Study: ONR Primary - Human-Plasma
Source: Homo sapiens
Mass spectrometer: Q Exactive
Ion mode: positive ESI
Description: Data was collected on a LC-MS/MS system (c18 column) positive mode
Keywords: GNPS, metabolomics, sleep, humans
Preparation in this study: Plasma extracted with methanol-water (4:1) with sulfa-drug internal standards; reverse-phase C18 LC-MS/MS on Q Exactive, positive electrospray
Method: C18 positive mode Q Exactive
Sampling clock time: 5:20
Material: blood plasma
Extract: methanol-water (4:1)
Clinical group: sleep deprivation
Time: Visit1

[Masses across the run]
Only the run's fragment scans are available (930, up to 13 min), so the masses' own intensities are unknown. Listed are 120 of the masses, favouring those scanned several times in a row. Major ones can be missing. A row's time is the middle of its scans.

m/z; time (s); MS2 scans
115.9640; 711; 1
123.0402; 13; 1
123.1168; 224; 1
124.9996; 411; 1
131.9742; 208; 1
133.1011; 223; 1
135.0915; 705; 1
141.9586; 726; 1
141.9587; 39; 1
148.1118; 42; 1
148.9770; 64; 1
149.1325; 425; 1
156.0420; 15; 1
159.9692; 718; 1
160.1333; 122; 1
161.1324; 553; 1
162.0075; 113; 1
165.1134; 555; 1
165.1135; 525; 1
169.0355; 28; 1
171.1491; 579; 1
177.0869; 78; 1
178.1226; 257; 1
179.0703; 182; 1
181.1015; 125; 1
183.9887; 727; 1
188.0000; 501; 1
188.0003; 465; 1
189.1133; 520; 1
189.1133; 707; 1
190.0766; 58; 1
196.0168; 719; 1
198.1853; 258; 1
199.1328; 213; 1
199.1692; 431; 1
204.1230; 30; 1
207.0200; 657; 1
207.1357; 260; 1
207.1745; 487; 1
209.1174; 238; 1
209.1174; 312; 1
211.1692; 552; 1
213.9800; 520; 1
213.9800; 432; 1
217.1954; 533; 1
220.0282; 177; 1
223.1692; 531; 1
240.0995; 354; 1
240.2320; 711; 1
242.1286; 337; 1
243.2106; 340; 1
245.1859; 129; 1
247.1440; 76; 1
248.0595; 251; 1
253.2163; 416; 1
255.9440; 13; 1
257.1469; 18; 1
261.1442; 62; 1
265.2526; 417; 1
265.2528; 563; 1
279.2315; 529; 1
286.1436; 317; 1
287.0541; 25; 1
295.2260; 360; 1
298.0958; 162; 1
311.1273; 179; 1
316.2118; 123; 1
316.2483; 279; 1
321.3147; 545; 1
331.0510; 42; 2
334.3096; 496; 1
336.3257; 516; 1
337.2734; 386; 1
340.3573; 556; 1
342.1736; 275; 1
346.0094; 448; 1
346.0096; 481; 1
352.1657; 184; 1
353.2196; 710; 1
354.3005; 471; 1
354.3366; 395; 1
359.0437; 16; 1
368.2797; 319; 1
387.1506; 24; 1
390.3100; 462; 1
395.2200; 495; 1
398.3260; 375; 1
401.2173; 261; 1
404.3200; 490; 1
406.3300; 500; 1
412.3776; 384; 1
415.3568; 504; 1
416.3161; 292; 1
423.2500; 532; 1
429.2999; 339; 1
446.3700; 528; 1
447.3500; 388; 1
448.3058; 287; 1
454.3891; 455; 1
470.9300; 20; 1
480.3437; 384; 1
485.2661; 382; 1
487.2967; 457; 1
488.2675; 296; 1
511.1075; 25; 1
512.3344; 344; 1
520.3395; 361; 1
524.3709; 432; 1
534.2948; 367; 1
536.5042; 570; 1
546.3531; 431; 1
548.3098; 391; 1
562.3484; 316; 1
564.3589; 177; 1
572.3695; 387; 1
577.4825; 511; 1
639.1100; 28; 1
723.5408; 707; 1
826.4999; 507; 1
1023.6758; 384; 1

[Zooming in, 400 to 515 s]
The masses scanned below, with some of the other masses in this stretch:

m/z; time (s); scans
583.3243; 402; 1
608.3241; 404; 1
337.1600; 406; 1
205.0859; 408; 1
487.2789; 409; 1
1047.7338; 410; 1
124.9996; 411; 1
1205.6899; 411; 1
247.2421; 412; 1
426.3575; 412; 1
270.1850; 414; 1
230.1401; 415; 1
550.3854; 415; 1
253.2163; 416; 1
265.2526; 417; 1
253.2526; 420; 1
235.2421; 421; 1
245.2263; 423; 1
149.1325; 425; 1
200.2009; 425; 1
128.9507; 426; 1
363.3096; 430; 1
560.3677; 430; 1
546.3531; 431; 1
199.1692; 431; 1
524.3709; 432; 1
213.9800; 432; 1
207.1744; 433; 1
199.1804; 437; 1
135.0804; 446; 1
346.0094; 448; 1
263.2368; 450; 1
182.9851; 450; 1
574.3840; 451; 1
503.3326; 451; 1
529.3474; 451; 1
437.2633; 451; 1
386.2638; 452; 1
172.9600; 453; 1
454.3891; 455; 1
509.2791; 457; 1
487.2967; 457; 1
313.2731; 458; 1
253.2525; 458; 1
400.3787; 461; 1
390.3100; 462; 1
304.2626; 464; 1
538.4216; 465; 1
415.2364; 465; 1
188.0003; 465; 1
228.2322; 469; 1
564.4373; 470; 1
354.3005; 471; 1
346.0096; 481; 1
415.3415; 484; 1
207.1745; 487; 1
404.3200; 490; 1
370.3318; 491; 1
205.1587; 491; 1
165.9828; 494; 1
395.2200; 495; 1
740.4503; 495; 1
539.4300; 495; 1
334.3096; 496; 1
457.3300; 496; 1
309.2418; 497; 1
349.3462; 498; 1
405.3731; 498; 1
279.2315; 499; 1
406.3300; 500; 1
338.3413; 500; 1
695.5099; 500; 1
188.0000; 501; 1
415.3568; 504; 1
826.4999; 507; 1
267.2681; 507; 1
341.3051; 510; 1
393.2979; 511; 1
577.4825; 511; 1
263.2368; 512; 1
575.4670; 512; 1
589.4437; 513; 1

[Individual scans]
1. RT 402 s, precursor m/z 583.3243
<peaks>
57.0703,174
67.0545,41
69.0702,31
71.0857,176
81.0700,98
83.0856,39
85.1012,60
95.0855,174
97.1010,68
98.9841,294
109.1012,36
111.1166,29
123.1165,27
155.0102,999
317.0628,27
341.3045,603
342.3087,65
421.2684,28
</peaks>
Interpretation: Likely the lipid LPI 18:0 (C27H53O12P, [M+H-H2O]+). Estimated probability 0.82.
Peak assignments:
  57.0703 C4H9+
  67.0545 C5H7+
  71.0857 C5H11+
  81.0700 C6H9+
  85.1012 C6H13+
  95.0855 C7H11+
  97.1010 C7H13+
  98.9841 H4O4P+
  155.0102 C3H8O5P+
  341.3045 C21H41O3+

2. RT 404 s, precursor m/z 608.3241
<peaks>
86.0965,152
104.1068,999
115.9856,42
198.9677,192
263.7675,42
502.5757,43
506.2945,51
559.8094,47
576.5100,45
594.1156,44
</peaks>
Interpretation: Fragments with one fitting formula: 104.1068 C5H14NO+, 86.0965 C5H12N+. Commonly read as 104.1068 (choline), 86.0965 (leucine or isoleucine immonium), though other structures fit.

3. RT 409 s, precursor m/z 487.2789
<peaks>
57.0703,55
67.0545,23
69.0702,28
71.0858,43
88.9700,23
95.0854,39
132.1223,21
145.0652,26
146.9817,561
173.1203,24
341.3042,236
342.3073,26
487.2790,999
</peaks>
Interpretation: Likely formula C23H45O7P ([M+Na]+, ion C23H45NaO7P+). Estimated probability 0.86.
Structure candidates for C23H45O7P [M+Na]+, most likely first:
  CCCCCCCCCCCCCCCCCC(=O)OCC(O)COP1(=O)OCCO1 (in silico): 0.19
  other: 0.81
Peak assignments:
  57.0703 C4H9+
  67.0545 C5H7+
  69.0702 C5H9+
  71.0858 C5H11+
  95.0854 C7H11+
  145.0652 C10H9O+
  146.9817 C2H5NaO4P+
  341.3042 C21H41O3+
  487.2790 precursor

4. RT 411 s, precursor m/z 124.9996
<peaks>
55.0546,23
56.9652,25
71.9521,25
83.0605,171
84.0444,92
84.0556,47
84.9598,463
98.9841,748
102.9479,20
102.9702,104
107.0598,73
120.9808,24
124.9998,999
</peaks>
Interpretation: Reads as inorganic or metal-containing ion. Estimated probability 0.80.

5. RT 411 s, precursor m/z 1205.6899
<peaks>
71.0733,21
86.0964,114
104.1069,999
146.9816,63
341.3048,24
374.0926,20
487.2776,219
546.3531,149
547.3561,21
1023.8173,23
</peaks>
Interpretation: Fragments with one fitting formula: 104.1069 C5H14NO+, 86.0964 C5H12N+. Commonly read as 104.1069 (choline), though other structures fit.

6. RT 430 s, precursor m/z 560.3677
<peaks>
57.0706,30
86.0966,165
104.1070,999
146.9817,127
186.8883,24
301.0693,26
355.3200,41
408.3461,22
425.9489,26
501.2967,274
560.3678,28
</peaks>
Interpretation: A weak lead: LPC 19:0, C27H56NO7P, [M+Na]+. Estimated probability 0.50.
Peak assignments:
  86.0966 C5H12N+
  104.1070 C5H14NO+
  146.9817 C2H5NaO4P+
  355.3200 C22H43O3+
  501.2967 C24H47NaO7P+
  560.3678 precursor

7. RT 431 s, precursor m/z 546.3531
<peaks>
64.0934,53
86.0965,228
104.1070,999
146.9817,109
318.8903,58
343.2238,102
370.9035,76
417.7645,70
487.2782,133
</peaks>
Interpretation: Likely formula C26H54NO7P ([M+Na]+, ion C26H54NNaO7P+). Estimated probability 0.95.
Peak assignments:
  86.0965 C5H12N+
  104.1070 C5H14NO+
  146.9817 C2H5NaO4P+
  343.2238 C15H36O6P+
  487.2782 C23H45NaO7P+

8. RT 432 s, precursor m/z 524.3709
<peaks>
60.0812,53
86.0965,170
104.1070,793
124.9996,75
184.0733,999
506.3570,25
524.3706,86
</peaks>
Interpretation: Appears at about the same time as scan 7, and the two masses fit one molecule, C26H54NO7P, as [M+Na]+ there and [M+H]+ here. lysophosphatidylcholine; LPC 18:0; C26H54NO7P; [M+H]+. The spectrum gives chain length, not branching or attachment site.
Peak assignments:
  60.0812 C3H10N+
  86.0965 C5H12N+
  104.1070 C5H14NO+
  124.9996 C2H6O4P+
  184.0733 C5H15NO4P+
  524.3706 precursor

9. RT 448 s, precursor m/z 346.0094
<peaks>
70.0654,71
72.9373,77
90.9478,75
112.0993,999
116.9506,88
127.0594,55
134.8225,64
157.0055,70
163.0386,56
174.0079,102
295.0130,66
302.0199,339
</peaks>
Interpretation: Precursor loses CO2 to 302.0199. Fragments with one fitting formula: 70.0654 C4H8N+.

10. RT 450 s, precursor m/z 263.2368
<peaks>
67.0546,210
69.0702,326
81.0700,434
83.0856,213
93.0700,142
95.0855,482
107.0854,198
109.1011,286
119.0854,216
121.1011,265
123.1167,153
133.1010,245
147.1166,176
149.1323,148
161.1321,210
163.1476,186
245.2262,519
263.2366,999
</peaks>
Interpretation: Composition C18H31O+; not identified further. Estimated probability 1.00. Class: Fatty Acyls.
Peak assignments:
  67.0546 C5H7+
  69.0702 C5H9+
  81.0700 C6H9+
  83.0856 C6H11+
  93.0700 C7H9+
  95.0855 C7H11+
  107.0854 C8H11+
  109.1011 C8H13+
  119.0854 C9H11+
  121.1011 C9H13+
  123.1167 C9H15+
  133.1010 C10H13+
  147.1166 C11H15+
  149.1323 C11H17+
  161.1321 C12H17+
  163.1476 C12H19+
  245.2262 C18H29+
  263.2366 precursor

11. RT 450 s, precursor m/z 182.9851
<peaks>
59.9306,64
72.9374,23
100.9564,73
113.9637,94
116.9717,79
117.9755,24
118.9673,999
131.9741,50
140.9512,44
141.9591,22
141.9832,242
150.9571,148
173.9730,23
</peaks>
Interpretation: Reads as inorganic or metal-containing ion. Estimated probability 0.80.

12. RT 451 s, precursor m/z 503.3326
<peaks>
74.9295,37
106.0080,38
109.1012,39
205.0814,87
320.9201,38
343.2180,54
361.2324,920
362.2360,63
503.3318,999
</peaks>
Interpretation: Ranked ion formulas (unconfirmed): C25H47N2O8+ 0.24.

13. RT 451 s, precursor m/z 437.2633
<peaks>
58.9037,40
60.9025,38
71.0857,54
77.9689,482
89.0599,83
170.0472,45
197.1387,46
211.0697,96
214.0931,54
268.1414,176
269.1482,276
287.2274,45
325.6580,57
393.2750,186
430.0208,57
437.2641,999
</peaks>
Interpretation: Fragments with one fitting formula: 89.0599 C4H9O2+, 71.0857 C5H11+. Commonly read as 89.0599 (polyethylene glycol unit), though other structures fit.

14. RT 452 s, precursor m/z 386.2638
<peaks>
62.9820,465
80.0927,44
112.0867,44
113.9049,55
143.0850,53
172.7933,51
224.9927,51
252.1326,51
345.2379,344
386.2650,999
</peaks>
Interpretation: Fragments with one fitting formula: 143.0850 C11H11+, 112.0867 C5H10N3+.

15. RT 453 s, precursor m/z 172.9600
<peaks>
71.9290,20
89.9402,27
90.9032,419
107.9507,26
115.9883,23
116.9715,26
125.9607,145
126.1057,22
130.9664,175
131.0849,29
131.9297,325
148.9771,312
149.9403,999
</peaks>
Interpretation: Reads as inorganic or metal-containing ion. Estimated probability 0.80.

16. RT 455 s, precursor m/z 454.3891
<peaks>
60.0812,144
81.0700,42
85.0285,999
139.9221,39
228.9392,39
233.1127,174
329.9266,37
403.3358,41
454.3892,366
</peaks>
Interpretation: Best ion formula, uncertain: C27H52NO4+. Estimated probability 0.73.
Peak assignments:
  60.0812 C3H10N+
  81.0700 C6H9+
  85.0285 C4H5O2+
  454.3892 precursor

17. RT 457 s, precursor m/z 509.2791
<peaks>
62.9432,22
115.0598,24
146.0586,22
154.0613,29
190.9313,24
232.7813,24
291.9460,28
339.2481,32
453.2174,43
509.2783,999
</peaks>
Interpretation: Composition C29H43NaO4P+; not identified further. Another ion of the same compound would help confirm this.

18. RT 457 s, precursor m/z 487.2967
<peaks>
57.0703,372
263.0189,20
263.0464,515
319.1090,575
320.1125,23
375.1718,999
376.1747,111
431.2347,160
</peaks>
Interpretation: Tentatively CC(C)(C)c1cc2c(c(C(C)(C)C)c1)OP(=O)(O)Oc1c(cc(C(C)(C)C)cc1C(C)(C)C)C2 (C29H43O4P, [M+H]+). Estimated probability 0.53. Class: Organic phosphoric acids and derivatives.
Structure candidates for C29H43O4P [M+H]+, most likely first:
  CC(C)(C)c1cc2c(c(C(C)(C)C)c1)OP(=O)(O)Oc1c(cc(C(C)(C)C)cc1C(C)(C)C)C2: 0.53
  CC(C)(C)c1ccc2c(C(C)(C)C)c1Cc1c(C(C)(C)C)ccc(c1C(C)(C)C)OP(=O)(O)O2: 0.04
  COP1(=O)Oc2c(cc(C(C)(C)C)cc2C(C)(C)C)-c2cc(C(C)(C)C)cc(C(C)(C)C)c2O1: 0.04
  CC(C)(C)c1cc2c(c(C(C)(C)C)c1)Cc1c(cc(C(C)(C)C)cc1C(C)(C)C)OP(=O)(O)O2: 0.04
  other: 0.35
Peak assignments:
  57.0703 C4H9+
  263.0464 C13H12O4P+
  319.1090 C17H20O4P+
  375.1718 C21H28O4P+
  431.2347 C25H36O4P+

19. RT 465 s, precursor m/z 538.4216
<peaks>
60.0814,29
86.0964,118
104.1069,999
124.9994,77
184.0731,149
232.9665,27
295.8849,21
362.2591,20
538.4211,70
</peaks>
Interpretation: Likely formula C28H60NO6P ([M+H]+, ion C28H61NO6P+). Estimated probability 0.87. Class: Glycerophospholipids.
Peak assignments:
  86.0964 C5H12N+
  104.1069 C5H14NO+
  124.9994 C2H6O4P+
  184.0731 C5H15NO4P+
  538.4211 precursor

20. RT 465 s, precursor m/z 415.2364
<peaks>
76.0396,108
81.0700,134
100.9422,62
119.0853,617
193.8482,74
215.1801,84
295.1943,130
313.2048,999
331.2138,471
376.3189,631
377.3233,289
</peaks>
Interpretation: Fragments with one fitting formula: 119.0853 C9H11+, 81.0700 C6H9+, 76.0396 C2H6NO2+.

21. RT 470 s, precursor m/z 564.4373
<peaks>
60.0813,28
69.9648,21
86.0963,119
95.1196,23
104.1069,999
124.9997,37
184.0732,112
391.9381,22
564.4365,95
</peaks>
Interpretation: Likely formula C30H62NO6P ([M+H]+, ion C30H63NO6P+). Estimated probability 0.94.
Peak assignments:
  86.0963 C5H12N+
  104.1069 C5H14NO+
  184.0732 C5H15NO4P+
  564.4365 precursor

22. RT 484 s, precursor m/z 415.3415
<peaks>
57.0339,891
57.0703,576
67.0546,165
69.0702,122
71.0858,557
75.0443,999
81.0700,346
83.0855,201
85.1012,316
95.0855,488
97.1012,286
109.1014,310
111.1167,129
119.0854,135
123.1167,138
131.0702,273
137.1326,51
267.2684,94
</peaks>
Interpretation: Likely formula C24H46O5 ([M+H]+, ion C24H47O5+). Estimated probability 0.81.
Structure candidates for C24H48O6 [M+H-H2O]+, most likely first:
  3-(2,3-Dihydroxypropoxy)-2-hydroxypropyl stearate, CCCCCCCCCCCCCCCCCC(=O)OCC(O)COCC(O)CO: 0.11
  [2-(2,3-dihydroxypropoxy)-3-hydroxypropyl] octadecanoate, CCCCCCCCCCCCCCCCCC(=O)OCC(CO)OCC(O)CO: 0.03
  other: 0.86
Peak assignments:
  57.0339 C3H5O+
  57.0703 C4H9+
  67.0546 C5H7+
  69.0702 C5H9+
  71.0858 C5H11+
  75.0443 C3H7O2+
  81.0700 C6H9+
  83.0855 C6H11+
  85.1012 C6H13+
  95.0855 C7H11+
  97.1012 C7H13+
  109.1014 C8H13+
  111.1167 C8H15+
  119.0854 C9H11+
  123.1167 C9H15+
  131.0702 C6H11O3+
  137.1326 C10H17+
  267.2684 C18H35O+

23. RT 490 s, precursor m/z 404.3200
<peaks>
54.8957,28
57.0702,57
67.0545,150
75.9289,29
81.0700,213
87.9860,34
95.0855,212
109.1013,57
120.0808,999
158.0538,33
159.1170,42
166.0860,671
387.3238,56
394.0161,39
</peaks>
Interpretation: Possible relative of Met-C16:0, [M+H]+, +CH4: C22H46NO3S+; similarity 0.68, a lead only. Ranked ion formulas (unconfirmed): C22H46NO3S+ 0.21. Fragments with one fitting formula: 120.0808 C8H10N+, 109.1013 C8H13+, 95.0855 C7H11+, 81.0700 C6H9+, 67.0545 C5H7+, 57.0702 C4H9+. Commonly read as 120.0808 (phenylalanine immonium), though other structures fit.

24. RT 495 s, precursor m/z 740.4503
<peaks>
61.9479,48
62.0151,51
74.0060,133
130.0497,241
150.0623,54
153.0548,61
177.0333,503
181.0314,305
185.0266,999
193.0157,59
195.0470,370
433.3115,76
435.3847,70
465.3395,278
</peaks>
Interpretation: Fragments with one fitting formula: 153.0548 C8H9O3+, 130.0497 C5H8NO3+.

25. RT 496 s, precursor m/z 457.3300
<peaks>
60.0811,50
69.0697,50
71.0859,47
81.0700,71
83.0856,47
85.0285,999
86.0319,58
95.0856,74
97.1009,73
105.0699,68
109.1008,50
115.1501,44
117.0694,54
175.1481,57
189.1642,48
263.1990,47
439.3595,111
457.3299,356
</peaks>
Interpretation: Ranked ion formulas (unconfirmed): C29H45O4+ 0.33. Fragments with one fitting formula: 117.0694 C9H9+, 105.0699 C8H9+, 97.1009 C7H13+, 95.0856 C7H11+, 85.0285 C4H5O2+, 81.0700 C6H9+, 69.0697 C5H9+, 60.0811 C3H10N+. Commonly read as 85.0285 (the acylcarnitine marker), though other structures fit.

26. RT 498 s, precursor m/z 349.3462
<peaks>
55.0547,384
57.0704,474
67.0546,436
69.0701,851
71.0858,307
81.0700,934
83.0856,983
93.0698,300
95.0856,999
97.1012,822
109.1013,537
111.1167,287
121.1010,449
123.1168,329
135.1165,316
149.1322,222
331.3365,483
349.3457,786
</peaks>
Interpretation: A weak lead: FA 24:1, C24H46O2, [M+H-H2O]+. Estimated probability 0.52.
Peak assignments:
  55.0547 C4H7+
  57.0704 C4H9+
  67.0546 C5H7+
  69.0701 C5H9+
  71.0858 C5H11+
  81.0700 C6H9+
  83.0856 C6H11+
  93.0698 C7H9+
  95.0856 C7H11+
  97.1012 C7H13+
  109.1013 C8H13+
  111.1167 C8H15+
  121.1010 C9H13+
  123.1168 C9H15+
  135.1165 C10H15+
  149.1322 C11H17+
  331.3365 C24H43+
  349.3457 precursor

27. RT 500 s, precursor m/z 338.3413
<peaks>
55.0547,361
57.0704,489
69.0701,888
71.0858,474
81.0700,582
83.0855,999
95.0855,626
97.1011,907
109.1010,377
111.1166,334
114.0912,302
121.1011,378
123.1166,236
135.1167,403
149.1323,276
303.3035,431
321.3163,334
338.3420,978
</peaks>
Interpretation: Likely formula C22H43NO ([M+H]+, ion C22H44NO+). Estimated probability 0.93.
Peak assignments:
  55.0547 C4H7+
  57.0704 C4H9+
  69.0701 C5H9+
  71.0858 C5H11+
  81.0700 C6H9+
  83.0855 C6H11+
  95.0855 C7H11+
  97.1011 C7H13+
  109.1010 C8H13+
  111.1166 C8H15+
  114.0912 C6H12NO+
  121.1011 C9H13+
  123.1166 C9H15+
  135.1167 C10H15+
  149.1323 C11H17+
  303.3035 C22H39+
  338.3420 precursor

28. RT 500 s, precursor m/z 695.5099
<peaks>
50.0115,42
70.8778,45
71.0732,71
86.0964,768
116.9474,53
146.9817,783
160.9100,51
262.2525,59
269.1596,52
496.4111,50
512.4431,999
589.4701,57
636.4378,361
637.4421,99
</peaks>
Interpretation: Likely formula C37H73N2O6P ([M+Na]+, ion C37H73N2NaO6P+). Estimated probability 0.98.
Peak assignments:
  86.0964 C5H12N+
  146.9817 C2H5NaO4P+
  262.2525 C18H32N+
  512.4431 C32H59NNaO2+
  636.4378 C34H64NNaO6P+

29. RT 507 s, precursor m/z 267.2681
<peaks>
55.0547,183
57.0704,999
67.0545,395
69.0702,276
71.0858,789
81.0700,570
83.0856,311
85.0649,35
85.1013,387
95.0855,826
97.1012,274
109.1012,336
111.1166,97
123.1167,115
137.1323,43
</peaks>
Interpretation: Composition C18H35O+; not identified further. Estimated probability 1.00.
Peak assignments:
  55.0547 C4H7+
  57.0704 C4H9+
  67.0545 C5H7+
  69.0702 C5H9+
  71.0858 C5H11+
  81.0700 C6H9+
  83.0856 C6H11+
  85.1013 C6H13+
  95.0855 C7H11+
  97.1012 C7H13+
  109.1012 C8H13+
  111.1166 C8H15+
  123.1167 C9H15+
  137.1323 C10H17+

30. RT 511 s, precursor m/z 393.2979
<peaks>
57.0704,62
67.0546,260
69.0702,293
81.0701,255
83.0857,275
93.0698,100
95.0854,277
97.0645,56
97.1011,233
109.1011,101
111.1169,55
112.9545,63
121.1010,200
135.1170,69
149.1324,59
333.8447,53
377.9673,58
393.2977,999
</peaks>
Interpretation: Likely formula C22H42O4 ([M+Na]+, ion C22H42NaO4+). Estimated probability 0.82.
Structure candidates for C22H42O4 [M+Na]+, most likely first:
  Docosanedioate, O=C(O)CCCCCCCCCCCCCCCCCCCCC(=O)O: 0.18
  other: 0.82
Peak assignments:
  57.0704 C4H9+
  67.0546 C5H7+
  69.0702 C5H9+
  81.0701 C6H9+
  83.0857 C6H11+
  93.0698 C7H9+
  95.0854 C7H11+
  97.0645 C6H9O+
  97.1011 C7H13+
  109.1011 C8H13+
  111.1169 C8H15+
  121.1010 C9H13+
  135.1170 C10H15+
  149.1324 C11H17+
  393.2977 precursor

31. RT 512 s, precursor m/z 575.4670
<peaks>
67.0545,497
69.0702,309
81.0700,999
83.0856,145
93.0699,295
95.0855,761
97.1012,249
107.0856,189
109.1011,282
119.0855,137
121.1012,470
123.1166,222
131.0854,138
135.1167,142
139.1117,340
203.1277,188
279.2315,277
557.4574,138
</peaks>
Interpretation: Best ion formula, uncertain: C36H63O5+.
Peak assignments:
  67.0545 C5H7+
  69.0702 C5H9+
  81.0700 C6H9+
  83.0856 C6H11+
  93.0699 C7H9+
  95.0855 C7H11+
  97.1012 C7H13+
  107.0856 C8H11+
  109.1011 C8H13+
  119.0855 C9H11+
  121.1012 C9H13+
  123.1166 C9H15+
  131.0854 C10H11+
  135.1167 C10H15+
  139.1117 C9H15O+
  203.1277 C10H19O4+
  279.2315 C18H31O2+
  557.4574 C36H61O4+

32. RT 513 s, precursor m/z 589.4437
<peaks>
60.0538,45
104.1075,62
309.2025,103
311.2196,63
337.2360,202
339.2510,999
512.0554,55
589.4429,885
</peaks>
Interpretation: Ranked ion formulas (unconfirmed): C34H62NaO6+ 0.18.

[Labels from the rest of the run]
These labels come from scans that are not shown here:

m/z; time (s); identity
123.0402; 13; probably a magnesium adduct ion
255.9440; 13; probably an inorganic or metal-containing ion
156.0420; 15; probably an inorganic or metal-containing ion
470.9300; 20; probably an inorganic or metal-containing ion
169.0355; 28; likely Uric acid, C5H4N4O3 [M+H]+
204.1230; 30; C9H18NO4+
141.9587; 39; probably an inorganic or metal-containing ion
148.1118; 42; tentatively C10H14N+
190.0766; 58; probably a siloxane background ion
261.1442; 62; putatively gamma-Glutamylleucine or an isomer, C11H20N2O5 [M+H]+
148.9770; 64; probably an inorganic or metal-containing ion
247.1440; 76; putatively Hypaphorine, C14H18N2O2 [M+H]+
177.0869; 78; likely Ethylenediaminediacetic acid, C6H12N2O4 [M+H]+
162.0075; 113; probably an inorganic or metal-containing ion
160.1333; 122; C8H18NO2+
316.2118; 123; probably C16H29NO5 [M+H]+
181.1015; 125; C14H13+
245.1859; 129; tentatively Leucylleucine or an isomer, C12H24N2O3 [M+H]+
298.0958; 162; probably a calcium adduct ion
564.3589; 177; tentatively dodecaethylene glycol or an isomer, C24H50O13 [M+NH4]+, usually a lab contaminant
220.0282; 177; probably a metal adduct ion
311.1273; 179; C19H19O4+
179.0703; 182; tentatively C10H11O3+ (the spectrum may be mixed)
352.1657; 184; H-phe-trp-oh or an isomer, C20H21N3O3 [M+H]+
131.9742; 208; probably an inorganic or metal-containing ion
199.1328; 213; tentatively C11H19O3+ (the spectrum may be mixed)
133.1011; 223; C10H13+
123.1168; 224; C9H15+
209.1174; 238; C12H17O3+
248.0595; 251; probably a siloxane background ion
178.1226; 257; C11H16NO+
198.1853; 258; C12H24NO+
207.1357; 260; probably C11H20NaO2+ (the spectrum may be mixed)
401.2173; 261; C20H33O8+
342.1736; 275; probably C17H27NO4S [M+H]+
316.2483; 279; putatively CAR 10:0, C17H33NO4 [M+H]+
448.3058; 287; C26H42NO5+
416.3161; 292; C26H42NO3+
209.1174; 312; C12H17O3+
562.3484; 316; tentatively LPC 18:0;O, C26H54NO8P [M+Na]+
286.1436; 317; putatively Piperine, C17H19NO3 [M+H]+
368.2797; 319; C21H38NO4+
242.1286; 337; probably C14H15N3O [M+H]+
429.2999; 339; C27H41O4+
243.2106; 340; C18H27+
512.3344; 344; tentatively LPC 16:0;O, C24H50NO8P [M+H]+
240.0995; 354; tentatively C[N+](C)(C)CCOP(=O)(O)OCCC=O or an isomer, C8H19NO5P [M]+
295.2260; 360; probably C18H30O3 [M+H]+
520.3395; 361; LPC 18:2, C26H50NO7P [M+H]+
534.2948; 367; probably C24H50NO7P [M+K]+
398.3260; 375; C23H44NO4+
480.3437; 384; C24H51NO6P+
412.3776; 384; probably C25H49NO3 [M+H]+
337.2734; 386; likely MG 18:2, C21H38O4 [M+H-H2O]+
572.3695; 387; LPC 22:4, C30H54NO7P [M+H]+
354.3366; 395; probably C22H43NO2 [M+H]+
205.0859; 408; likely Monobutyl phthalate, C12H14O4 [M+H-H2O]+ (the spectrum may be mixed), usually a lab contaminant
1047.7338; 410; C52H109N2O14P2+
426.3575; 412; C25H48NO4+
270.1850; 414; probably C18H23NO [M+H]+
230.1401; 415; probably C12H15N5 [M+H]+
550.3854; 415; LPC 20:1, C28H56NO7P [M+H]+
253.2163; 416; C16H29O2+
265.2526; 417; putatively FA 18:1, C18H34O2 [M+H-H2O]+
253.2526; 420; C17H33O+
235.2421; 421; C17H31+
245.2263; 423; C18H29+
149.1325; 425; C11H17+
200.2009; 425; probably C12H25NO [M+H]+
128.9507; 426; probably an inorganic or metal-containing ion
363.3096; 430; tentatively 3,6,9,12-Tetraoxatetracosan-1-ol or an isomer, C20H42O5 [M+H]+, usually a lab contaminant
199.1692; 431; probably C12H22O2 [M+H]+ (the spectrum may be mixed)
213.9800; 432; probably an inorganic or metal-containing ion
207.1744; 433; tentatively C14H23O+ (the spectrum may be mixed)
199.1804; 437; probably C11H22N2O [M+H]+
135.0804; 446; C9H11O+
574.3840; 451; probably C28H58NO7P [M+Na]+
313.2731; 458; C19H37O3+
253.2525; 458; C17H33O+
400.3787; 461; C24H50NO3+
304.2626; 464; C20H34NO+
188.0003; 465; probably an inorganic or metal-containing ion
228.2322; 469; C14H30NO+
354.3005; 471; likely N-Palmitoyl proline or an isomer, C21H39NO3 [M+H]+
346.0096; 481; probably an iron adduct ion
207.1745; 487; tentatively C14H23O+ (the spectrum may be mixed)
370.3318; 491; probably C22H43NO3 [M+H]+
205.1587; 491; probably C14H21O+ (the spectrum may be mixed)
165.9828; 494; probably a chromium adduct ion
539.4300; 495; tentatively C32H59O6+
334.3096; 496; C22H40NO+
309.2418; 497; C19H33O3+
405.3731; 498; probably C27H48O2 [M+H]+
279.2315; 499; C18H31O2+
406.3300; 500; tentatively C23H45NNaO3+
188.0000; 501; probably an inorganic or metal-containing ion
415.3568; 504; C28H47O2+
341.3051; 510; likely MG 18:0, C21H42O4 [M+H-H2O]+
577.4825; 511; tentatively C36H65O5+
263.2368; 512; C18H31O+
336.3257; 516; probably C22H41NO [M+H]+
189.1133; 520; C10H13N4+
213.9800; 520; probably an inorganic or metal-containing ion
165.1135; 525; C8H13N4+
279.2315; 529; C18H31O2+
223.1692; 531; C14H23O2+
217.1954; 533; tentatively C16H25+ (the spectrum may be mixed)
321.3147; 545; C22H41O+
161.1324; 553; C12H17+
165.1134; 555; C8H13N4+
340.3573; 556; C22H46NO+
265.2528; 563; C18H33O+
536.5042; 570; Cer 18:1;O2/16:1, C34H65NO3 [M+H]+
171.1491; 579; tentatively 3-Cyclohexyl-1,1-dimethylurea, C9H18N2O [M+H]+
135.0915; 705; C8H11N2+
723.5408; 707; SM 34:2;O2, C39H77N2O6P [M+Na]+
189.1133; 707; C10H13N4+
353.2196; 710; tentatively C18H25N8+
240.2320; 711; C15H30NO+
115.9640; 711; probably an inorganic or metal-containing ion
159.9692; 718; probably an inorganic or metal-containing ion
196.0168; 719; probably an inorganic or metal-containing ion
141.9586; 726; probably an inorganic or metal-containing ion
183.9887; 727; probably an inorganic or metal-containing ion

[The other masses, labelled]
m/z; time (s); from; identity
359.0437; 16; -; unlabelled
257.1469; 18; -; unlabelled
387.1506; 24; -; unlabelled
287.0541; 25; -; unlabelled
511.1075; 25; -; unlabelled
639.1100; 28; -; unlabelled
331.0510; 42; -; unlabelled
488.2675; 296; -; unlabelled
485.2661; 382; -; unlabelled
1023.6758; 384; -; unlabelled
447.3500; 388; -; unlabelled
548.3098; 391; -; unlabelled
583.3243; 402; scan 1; likely LPI 18:0, C27H53O12P [M+H-H2O]+
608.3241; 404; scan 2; unlabelled
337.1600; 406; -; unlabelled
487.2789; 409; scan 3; probably C23H45O7P [M+Na]+
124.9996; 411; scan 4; probably an inorganic or metal-containing ion
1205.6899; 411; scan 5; unlabelled
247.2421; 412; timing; probably [M+H-2H2O]+ of the molecule that gives 265.2526 (putatively FA 18:1)
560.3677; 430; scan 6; tentatively LPC 19:0, C27H56NO7P [M+Na]+
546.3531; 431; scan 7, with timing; probably [M+Na]+ of the molecule that gives 524.3709 (LPC 18:0)
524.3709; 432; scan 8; LPC 18:0, C26H54NO7P [M+H]+
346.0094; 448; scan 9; unlabelled
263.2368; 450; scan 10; C18H31O+
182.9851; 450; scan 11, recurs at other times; probably an inorganic or metal-containing ion (perhaps background, or a peak's tail)
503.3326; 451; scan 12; unlabelled
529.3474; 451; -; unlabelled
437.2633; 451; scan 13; unlabelled
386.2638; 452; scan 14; unlabelled
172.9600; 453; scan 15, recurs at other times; probably an inorganic or metal-containing ion (perhaps background, or a peak's tail)
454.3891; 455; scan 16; tentatively C27H52NO4+
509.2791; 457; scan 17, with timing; probably [M+Na]+ of the molecule that gives 487.2967 (C29H43O4P), usually a lab contaminant
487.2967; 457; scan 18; tentatively CC(C)(C)c1cc2c(c(C(C)(C)C)c1)OP(=O)(O)Oc1c(cc(C(C)(C)C)cc1C(C)(C)C)C2, C29H43O4P [M+H]+, usually a lab contaminant
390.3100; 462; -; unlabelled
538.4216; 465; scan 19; probably C28H60NO6P [M+H]+
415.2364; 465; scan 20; unlabelled
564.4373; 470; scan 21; probably C30H62NO6P [M+H]+
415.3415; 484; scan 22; probably C24H46O5 [M+H]+
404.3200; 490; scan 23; unlabelled
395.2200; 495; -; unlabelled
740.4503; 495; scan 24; unlabelled
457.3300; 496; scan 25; unlabelled
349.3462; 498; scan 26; tentatively FA 24:1, C24H46O2 [M+H-H2O]+
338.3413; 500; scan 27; probably C22H43NO [M+H]+
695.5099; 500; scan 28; probably C37H73N2O6P [M+Na]+
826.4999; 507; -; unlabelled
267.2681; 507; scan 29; C18H35O+
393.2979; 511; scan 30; probably C22H42O4 [M+Na]+
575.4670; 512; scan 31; tentatively C36H63O5+
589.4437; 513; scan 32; unlabelled
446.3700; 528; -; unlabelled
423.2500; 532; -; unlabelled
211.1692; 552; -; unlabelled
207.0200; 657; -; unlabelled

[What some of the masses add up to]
- At 417 s, 2 masses probably come from one molecule, putatively FA 18:1 (C18H34O2): 265.2526 [M+H-H2O]+ and 247.2421 [M+H-2H2O]+.
- At 432 s, 2 masses probably come from one molecule, LPC 18:0 (C26H54NO7P): 524.3709 [M+H]+ and 546.3531 [M+Na]+.
- At 457 s, 2 masses probably come from one molecule, tentatively CC(C)(C)c1cc2c(c(C(C)(C)C)c1)OP(=O)(O)Oc1c(cc(C(C)(C)C)cc1C(C)(C)C)C2 (C29H43O4P), usually a lab contaminant: 487.2967 [M+H]+ and 509.2791 [M+Na]+.